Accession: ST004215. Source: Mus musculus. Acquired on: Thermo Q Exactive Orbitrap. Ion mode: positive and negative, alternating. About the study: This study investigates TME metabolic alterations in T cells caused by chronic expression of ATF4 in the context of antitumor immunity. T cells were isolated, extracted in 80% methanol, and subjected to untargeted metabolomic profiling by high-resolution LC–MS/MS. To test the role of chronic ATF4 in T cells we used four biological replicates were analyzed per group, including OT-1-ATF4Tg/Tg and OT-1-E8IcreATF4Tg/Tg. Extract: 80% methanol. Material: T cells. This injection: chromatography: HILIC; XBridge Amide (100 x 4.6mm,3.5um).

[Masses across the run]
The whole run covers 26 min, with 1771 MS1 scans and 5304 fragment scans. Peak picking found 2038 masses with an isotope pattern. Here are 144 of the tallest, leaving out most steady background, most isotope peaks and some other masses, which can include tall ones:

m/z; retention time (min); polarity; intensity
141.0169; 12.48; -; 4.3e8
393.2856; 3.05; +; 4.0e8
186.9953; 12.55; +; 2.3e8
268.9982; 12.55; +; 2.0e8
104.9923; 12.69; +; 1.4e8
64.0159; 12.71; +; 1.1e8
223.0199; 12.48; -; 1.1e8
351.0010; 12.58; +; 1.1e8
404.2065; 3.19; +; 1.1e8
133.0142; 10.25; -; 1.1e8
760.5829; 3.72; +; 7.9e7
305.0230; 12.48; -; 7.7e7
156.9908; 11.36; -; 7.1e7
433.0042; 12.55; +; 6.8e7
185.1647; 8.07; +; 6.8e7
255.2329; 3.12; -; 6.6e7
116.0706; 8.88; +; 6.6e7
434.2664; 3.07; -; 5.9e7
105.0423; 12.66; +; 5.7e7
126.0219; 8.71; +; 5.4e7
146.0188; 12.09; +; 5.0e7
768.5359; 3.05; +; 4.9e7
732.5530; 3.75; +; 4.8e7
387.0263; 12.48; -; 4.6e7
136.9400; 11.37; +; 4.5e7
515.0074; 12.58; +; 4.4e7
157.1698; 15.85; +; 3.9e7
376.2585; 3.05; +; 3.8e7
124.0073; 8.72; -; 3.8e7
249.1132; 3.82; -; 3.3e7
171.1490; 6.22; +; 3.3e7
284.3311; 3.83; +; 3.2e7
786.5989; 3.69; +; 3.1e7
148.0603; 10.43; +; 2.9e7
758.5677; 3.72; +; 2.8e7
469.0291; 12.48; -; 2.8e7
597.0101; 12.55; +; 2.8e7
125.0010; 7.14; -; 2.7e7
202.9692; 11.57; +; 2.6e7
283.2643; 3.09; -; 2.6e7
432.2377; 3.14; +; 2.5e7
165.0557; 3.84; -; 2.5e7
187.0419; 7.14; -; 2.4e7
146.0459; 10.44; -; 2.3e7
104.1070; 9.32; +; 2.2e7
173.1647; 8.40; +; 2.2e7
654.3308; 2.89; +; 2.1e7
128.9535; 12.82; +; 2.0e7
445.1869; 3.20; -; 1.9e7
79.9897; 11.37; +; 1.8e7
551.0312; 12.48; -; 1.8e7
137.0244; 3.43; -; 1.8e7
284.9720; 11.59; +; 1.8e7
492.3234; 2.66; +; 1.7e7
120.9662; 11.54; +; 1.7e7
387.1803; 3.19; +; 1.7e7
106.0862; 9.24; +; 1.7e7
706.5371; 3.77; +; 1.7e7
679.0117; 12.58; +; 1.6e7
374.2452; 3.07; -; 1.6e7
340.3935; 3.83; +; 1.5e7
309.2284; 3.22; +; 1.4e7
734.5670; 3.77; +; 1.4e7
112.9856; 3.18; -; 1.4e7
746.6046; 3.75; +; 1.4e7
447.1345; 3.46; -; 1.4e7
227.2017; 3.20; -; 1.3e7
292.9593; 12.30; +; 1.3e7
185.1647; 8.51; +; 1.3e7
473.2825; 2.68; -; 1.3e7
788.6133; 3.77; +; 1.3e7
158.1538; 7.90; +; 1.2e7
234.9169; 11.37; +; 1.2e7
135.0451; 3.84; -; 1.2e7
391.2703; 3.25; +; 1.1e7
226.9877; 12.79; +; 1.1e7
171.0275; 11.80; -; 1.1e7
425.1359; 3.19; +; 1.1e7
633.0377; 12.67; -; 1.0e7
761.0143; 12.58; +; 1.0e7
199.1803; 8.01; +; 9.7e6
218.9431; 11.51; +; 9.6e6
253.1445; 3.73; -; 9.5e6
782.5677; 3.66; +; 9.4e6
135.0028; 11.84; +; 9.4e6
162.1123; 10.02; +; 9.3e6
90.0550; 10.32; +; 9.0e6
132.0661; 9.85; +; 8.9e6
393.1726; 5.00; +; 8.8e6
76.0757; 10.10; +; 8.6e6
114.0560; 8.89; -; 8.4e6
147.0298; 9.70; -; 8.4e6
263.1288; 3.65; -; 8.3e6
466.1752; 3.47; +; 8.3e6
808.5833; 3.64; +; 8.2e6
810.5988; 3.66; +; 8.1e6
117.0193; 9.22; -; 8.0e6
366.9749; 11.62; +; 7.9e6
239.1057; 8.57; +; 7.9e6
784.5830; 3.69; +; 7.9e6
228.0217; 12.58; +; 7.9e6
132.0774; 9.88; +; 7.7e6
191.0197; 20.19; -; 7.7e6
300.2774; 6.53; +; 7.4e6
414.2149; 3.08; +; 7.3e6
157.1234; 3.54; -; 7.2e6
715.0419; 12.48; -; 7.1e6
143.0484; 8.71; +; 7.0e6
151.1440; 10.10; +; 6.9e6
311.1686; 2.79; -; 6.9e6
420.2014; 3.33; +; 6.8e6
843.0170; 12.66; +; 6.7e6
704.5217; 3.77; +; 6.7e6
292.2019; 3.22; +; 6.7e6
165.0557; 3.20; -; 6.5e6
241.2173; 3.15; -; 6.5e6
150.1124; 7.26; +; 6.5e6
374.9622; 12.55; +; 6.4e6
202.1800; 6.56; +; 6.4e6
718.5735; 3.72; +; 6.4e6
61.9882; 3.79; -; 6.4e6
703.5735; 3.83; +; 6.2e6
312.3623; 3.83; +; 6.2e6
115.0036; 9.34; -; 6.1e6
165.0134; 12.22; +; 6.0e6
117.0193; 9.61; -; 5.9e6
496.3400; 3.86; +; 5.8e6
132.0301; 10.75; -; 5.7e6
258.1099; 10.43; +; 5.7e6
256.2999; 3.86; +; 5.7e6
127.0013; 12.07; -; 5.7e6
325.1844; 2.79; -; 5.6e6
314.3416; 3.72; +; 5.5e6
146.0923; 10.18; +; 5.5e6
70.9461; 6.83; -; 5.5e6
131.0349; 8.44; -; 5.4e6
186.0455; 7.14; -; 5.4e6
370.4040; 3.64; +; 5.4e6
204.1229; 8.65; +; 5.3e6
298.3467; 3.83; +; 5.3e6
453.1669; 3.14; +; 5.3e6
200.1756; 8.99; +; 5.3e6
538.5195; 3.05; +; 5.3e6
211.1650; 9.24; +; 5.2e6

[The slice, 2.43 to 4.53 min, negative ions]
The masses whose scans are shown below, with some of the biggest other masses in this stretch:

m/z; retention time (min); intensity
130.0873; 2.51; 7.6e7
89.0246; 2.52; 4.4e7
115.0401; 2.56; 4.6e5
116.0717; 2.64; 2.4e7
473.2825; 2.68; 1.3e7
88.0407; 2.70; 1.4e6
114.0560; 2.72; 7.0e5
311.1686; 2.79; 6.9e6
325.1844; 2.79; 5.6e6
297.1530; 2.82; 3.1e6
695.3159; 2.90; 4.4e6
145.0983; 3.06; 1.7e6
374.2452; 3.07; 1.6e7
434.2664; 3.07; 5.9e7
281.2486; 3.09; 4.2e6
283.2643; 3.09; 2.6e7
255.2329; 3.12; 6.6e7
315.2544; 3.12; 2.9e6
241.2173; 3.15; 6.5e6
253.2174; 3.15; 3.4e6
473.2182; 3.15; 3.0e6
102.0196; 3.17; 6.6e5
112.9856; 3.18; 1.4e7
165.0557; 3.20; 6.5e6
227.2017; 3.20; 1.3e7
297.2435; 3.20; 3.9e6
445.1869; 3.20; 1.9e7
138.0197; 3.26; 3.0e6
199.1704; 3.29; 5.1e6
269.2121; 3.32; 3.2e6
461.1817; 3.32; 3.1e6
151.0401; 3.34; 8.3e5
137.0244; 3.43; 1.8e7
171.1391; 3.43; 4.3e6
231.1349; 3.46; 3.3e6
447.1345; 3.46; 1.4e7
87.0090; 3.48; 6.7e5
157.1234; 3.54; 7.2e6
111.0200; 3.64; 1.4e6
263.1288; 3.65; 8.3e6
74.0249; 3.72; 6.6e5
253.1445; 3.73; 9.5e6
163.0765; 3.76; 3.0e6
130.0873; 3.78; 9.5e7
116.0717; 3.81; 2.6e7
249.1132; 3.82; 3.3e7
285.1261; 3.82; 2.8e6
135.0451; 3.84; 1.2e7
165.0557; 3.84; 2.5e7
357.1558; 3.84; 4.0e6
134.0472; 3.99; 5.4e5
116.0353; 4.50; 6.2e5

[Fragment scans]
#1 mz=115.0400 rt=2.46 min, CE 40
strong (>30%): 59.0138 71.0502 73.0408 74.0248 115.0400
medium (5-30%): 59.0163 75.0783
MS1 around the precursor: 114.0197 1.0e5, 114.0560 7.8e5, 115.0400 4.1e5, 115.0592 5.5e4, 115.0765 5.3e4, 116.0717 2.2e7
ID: Ion C5H7O3-, likely [M-H]- of C5H8O3; structure open.

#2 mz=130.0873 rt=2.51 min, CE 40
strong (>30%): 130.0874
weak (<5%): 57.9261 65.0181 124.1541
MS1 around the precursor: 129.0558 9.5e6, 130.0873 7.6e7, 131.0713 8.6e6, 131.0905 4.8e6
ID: Composition C6H12NO2-; not identified further.

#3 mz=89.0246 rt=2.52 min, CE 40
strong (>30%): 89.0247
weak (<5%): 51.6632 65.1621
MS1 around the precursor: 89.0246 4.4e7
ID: Composition C3H5O3-; not identified further. This scan alone may not settle the call.

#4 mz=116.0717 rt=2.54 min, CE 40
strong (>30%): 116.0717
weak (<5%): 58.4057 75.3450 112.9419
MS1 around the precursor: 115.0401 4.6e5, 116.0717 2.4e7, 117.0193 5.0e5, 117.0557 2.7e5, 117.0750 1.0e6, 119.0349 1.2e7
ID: Composition C5H10NO2-; not identified further. This scan alone may not settle the call.

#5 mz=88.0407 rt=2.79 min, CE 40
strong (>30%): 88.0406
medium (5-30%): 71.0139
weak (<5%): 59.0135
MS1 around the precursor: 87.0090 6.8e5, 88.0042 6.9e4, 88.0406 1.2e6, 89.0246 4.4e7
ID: [M-H]- of C3H7NO2; a weak lead is Alanine, CC(N)C(=O)O or something close to it. Estimated probability 0.53. Class: Carboxylic acids and derivatives.
Candidates for C3H7NO2 [M-H]-, with the chance of each: Alanine, CC(N)C(=O)O (41%); beta-Alanine, NCCC(=O)O (6%); other (53%)
Assigned peaks: m/z 59.0135 C2H3O2- (CH3N lost); m/z 71.0139 C3H3O2- (NH3 lost); m/z 88.0406 C3H6NO2- precursor

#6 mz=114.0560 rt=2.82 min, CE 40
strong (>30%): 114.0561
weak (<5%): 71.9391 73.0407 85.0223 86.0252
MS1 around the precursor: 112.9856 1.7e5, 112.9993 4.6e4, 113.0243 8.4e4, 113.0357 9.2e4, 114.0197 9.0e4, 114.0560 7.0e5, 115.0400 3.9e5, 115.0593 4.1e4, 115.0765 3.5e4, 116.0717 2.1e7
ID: Ion C5H8NO2-, likely [M-H]- of C5H9NO2; structure open.

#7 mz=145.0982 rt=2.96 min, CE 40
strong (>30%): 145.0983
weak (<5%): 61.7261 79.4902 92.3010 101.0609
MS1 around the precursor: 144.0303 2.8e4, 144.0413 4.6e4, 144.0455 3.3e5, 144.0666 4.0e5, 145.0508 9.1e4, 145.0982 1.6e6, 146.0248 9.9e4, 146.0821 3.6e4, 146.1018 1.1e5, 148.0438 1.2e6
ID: Composition C6H13N2O2-; not identified further. This scan alone may not settle the call.

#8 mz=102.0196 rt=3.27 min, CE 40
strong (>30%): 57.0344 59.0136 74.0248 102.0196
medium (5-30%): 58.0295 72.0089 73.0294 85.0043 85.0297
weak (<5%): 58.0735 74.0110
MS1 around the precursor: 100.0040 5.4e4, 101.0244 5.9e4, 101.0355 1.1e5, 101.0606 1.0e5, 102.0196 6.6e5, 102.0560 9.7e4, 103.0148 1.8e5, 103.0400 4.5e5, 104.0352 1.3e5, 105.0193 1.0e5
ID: [M-H]- of C3H5NO3; best candidate, uncertain: N-formylglycine, O=CNCC(=O)O. Estimated probability 0.70. Class: Carboxylic acids and derivatives.
Candidates for C3H5NO3 [M-H]-, with the chance of each: N-formylglycine, O=CNCC(=O)O (70%); other (30%)
Assigned peaks: m/z 58.0295 C2H4NO- (CO2 lost); m/z 59.0136 C2H3O2- (HNCO lost); m/z 72.0089 C2H2NO2- (CH2O lost); m/z 74.0248 C2H4NO2- (CO lost); m/z 102.0196 C3H4NO3- precursor

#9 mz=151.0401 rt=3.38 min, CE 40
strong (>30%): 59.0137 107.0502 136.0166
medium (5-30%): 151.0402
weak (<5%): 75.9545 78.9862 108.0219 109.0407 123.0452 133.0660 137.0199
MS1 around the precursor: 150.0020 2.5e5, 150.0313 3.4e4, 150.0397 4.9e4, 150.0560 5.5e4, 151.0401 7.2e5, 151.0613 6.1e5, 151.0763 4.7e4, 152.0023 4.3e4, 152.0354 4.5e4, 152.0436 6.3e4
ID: [M-H]- of C8H8O3; a weak lead is Vanillin, COc1cc(C=O)ccc1O or something close to it. Estimated probability 0.52. The spectrum may be mixed.
Candidates for C8H8O3 [M-H]-, with the chance of each: Vanillin, COc1cc(C=O)ccc1O (17%); 3,4-Methylenedioxyanisole, COc1ccc2c(c1)OCO2 (10%); 2-Hydroxy-5-methoxybenzaldehyde, COc1ccc(O)c(C=O)c1 (9%); Ortho-Vanillin, COc1cccc(C=O)c1O (7%); other (57%)
Assigned peaks: m/z 59.0137 C2H3O2- (C6H4O lost); m/z 107.0502 C7H7O- (CO2 lost); m/z 136.0166 C7H4O3-•; m/z 151.0402 C8H7O3- precursor

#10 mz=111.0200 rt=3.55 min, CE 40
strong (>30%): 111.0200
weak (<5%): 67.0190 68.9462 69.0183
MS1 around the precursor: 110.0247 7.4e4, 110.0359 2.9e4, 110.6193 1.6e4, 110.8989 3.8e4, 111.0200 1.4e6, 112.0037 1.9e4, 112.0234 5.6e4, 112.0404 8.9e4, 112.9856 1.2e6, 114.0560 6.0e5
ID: Composition C4H3N2O2-; not identified further.

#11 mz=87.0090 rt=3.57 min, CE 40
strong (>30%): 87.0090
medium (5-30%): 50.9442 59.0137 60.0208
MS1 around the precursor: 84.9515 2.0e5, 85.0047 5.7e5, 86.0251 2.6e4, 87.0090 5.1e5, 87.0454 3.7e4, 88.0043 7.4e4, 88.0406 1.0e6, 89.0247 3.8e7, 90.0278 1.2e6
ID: Ion formula probably C3H3O3-.

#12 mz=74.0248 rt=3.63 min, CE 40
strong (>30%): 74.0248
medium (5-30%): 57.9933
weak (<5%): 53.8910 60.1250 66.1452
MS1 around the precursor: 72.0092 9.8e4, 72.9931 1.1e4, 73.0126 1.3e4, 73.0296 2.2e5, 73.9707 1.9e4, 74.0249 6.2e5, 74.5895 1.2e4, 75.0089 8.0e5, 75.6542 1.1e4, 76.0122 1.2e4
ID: Ion C2H4NO2-, likely [M-H]- of C2H5NO2; structure open. This scan alone may not settle the call. Estimated probability 0.73.
Candidates for C2H5NO2 [M-H]-, with the chance of each: Acetohydroxamic acid, CC(=O)NO (39%); Glycine, NCC(=O)O (9%); 1-(hydroxyamino)ethenol, C=C(O)NO (4%); other (48%)
Assigned peaks: m/z 57.9933 CNO2- (CH4 lost); m/z 74.0248 C2H4NO2- precursor

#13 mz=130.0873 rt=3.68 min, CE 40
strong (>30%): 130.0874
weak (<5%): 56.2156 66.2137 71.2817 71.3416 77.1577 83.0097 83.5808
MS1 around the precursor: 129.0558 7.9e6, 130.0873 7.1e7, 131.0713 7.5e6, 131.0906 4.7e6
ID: Composition C6H12NO2-; not identified further. This scan alone may not settle the call.

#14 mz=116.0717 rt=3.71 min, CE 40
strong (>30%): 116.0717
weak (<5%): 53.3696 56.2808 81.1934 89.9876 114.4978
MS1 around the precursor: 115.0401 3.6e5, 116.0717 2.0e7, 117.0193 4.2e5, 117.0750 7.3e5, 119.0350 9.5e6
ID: Composition C5H10NO2-; not identified further. This scan alone may not settle the call.

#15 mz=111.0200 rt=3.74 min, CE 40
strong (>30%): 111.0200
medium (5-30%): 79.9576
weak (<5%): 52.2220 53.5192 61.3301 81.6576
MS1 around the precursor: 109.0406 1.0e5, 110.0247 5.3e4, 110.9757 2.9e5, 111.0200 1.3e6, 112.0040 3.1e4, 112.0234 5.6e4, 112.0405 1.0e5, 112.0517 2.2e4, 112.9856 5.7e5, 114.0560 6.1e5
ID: Composition C4H3N2O2-; not identified further. This scan alone may not settle the call.

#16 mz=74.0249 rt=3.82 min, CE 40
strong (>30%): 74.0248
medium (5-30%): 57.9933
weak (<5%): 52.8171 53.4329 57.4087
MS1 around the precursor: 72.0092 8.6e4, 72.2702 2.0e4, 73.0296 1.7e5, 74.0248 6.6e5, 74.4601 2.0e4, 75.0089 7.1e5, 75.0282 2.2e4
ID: [M-H]- of C2H5NO2; best candidate, uncertain: Acetohydroxamic acid, CC(=O)NO. Estimated probability 0.69. Class: Carboxylic acids and derivatives. This scan alone may not settle the call.
Candidates for C2H5NO2 [M-H]-, with the chance of each: Acetohydroxamic acid, CC(=O)NO (69%); other (31%)
Assigned peaks: m/z 57.9933 CNO2- (CH4 lost); m/z 74.0248 C2H4NO2- precursor

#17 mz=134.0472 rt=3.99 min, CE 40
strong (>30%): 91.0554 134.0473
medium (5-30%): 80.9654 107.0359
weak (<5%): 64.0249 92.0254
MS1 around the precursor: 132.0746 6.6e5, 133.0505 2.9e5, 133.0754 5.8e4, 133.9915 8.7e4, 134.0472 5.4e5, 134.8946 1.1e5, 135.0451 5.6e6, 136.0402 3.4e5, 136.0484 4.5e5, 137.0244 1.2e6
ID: Composition C5H4N5-; not identified further.

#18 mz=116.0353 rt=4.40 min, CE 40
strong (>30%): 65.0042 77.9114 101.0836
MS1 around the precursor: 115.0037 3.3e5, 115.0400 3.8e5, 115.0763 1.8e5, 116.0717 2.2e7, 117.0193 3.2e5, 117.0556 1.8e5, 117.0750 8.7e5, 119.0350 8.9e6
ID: Composition C4H6NO3-; not identified further. This scan alone may not settle the call. The spectrum may be mixed.

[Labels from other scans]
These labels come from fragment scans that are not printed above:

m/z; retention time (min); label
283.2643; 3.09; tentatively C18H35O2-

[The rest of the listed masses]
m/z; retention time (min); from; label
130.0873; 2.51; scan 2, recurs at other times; probably C6H12NO2- (perhaps background, or a peak's tail)
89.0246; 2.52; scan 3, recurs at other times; probably C3H5O3- (perhaps background, or a peak's tail)
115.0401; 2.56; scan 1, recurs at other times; probably C5H8O3 [M-H]- (perhaps background, or a peak's tail)
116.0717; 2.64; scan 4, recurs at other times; probably C5H10NO2- (perhaps background, or a peak's tail)
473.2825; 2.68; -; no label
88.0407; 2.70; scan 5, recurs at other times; tentatively Alanine or an isomer, C3H7NO2 [M-H]- (perhaps background, or a peak's tail)
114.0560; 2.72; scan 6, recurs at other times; probably C5H9NO2 [M-H]- (perhaps background, or a peak's tail)
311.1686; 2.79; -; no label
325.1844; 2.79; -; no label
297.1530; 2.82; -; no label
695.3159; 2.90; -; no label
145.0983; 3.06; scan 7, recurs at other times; probably C6H13N2O2- (perhaps background, or a peak's tail)
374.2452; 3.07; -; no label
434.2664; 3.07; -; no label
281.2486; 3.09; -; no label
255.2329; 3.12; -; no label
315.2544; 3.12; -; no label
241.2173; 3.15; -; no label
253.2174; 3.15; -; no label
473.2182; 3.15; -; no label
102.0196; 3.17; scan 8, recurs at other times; tentatively N-formylglycine, C3H5NO3 [M-H]- (perhaps background, or a peak's tail)
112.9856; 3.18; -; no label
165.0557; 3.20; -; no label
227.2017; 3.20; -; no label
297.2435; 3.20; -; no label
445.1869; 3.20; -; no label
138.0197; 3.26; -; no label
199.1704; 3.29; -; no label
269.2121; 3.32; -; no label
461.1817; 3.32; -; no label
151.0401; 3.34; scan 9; tentatively Vanillin or an isomer, C8H8O3 [M-H]- (the spectrum may be mixed)
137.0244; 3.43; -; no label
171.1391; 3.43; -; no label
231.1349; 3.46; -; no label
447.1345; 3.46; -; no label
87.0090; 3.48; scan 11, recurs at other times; tentatively C3H3O3- (perhaps background, or a peak's tail)
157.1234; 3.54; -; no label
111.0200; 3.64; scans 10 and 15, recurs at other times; probably C4H3N2O2- (perhaps background, or a peak's tail)
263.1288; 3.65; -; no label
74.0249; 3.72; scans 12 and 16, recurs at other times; tentatively Acetohydroxamic acid, C2H5NO2 [M-H]- (perhaps background, or a peak's tail)
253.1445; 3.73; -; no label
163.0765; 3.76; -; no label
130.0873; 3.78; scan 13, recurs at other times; probably C6H12NO2- (perhaps background, or a peak's tail)
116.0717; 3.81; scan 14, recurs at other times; probably C5H10NO2- (perhaps background, or a peak's tail)
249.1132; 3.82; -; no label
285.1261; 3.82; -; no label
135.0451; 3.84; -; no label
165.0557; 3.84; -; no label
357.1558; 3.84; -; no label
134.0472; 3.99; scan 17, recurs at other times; probably C5H4N5- (perhaps background, or a peak's tail)
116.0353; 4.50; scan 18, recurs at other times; probably C4H6NO3- (the spectrum may be mixed) (perhaps background, or a peak's tail)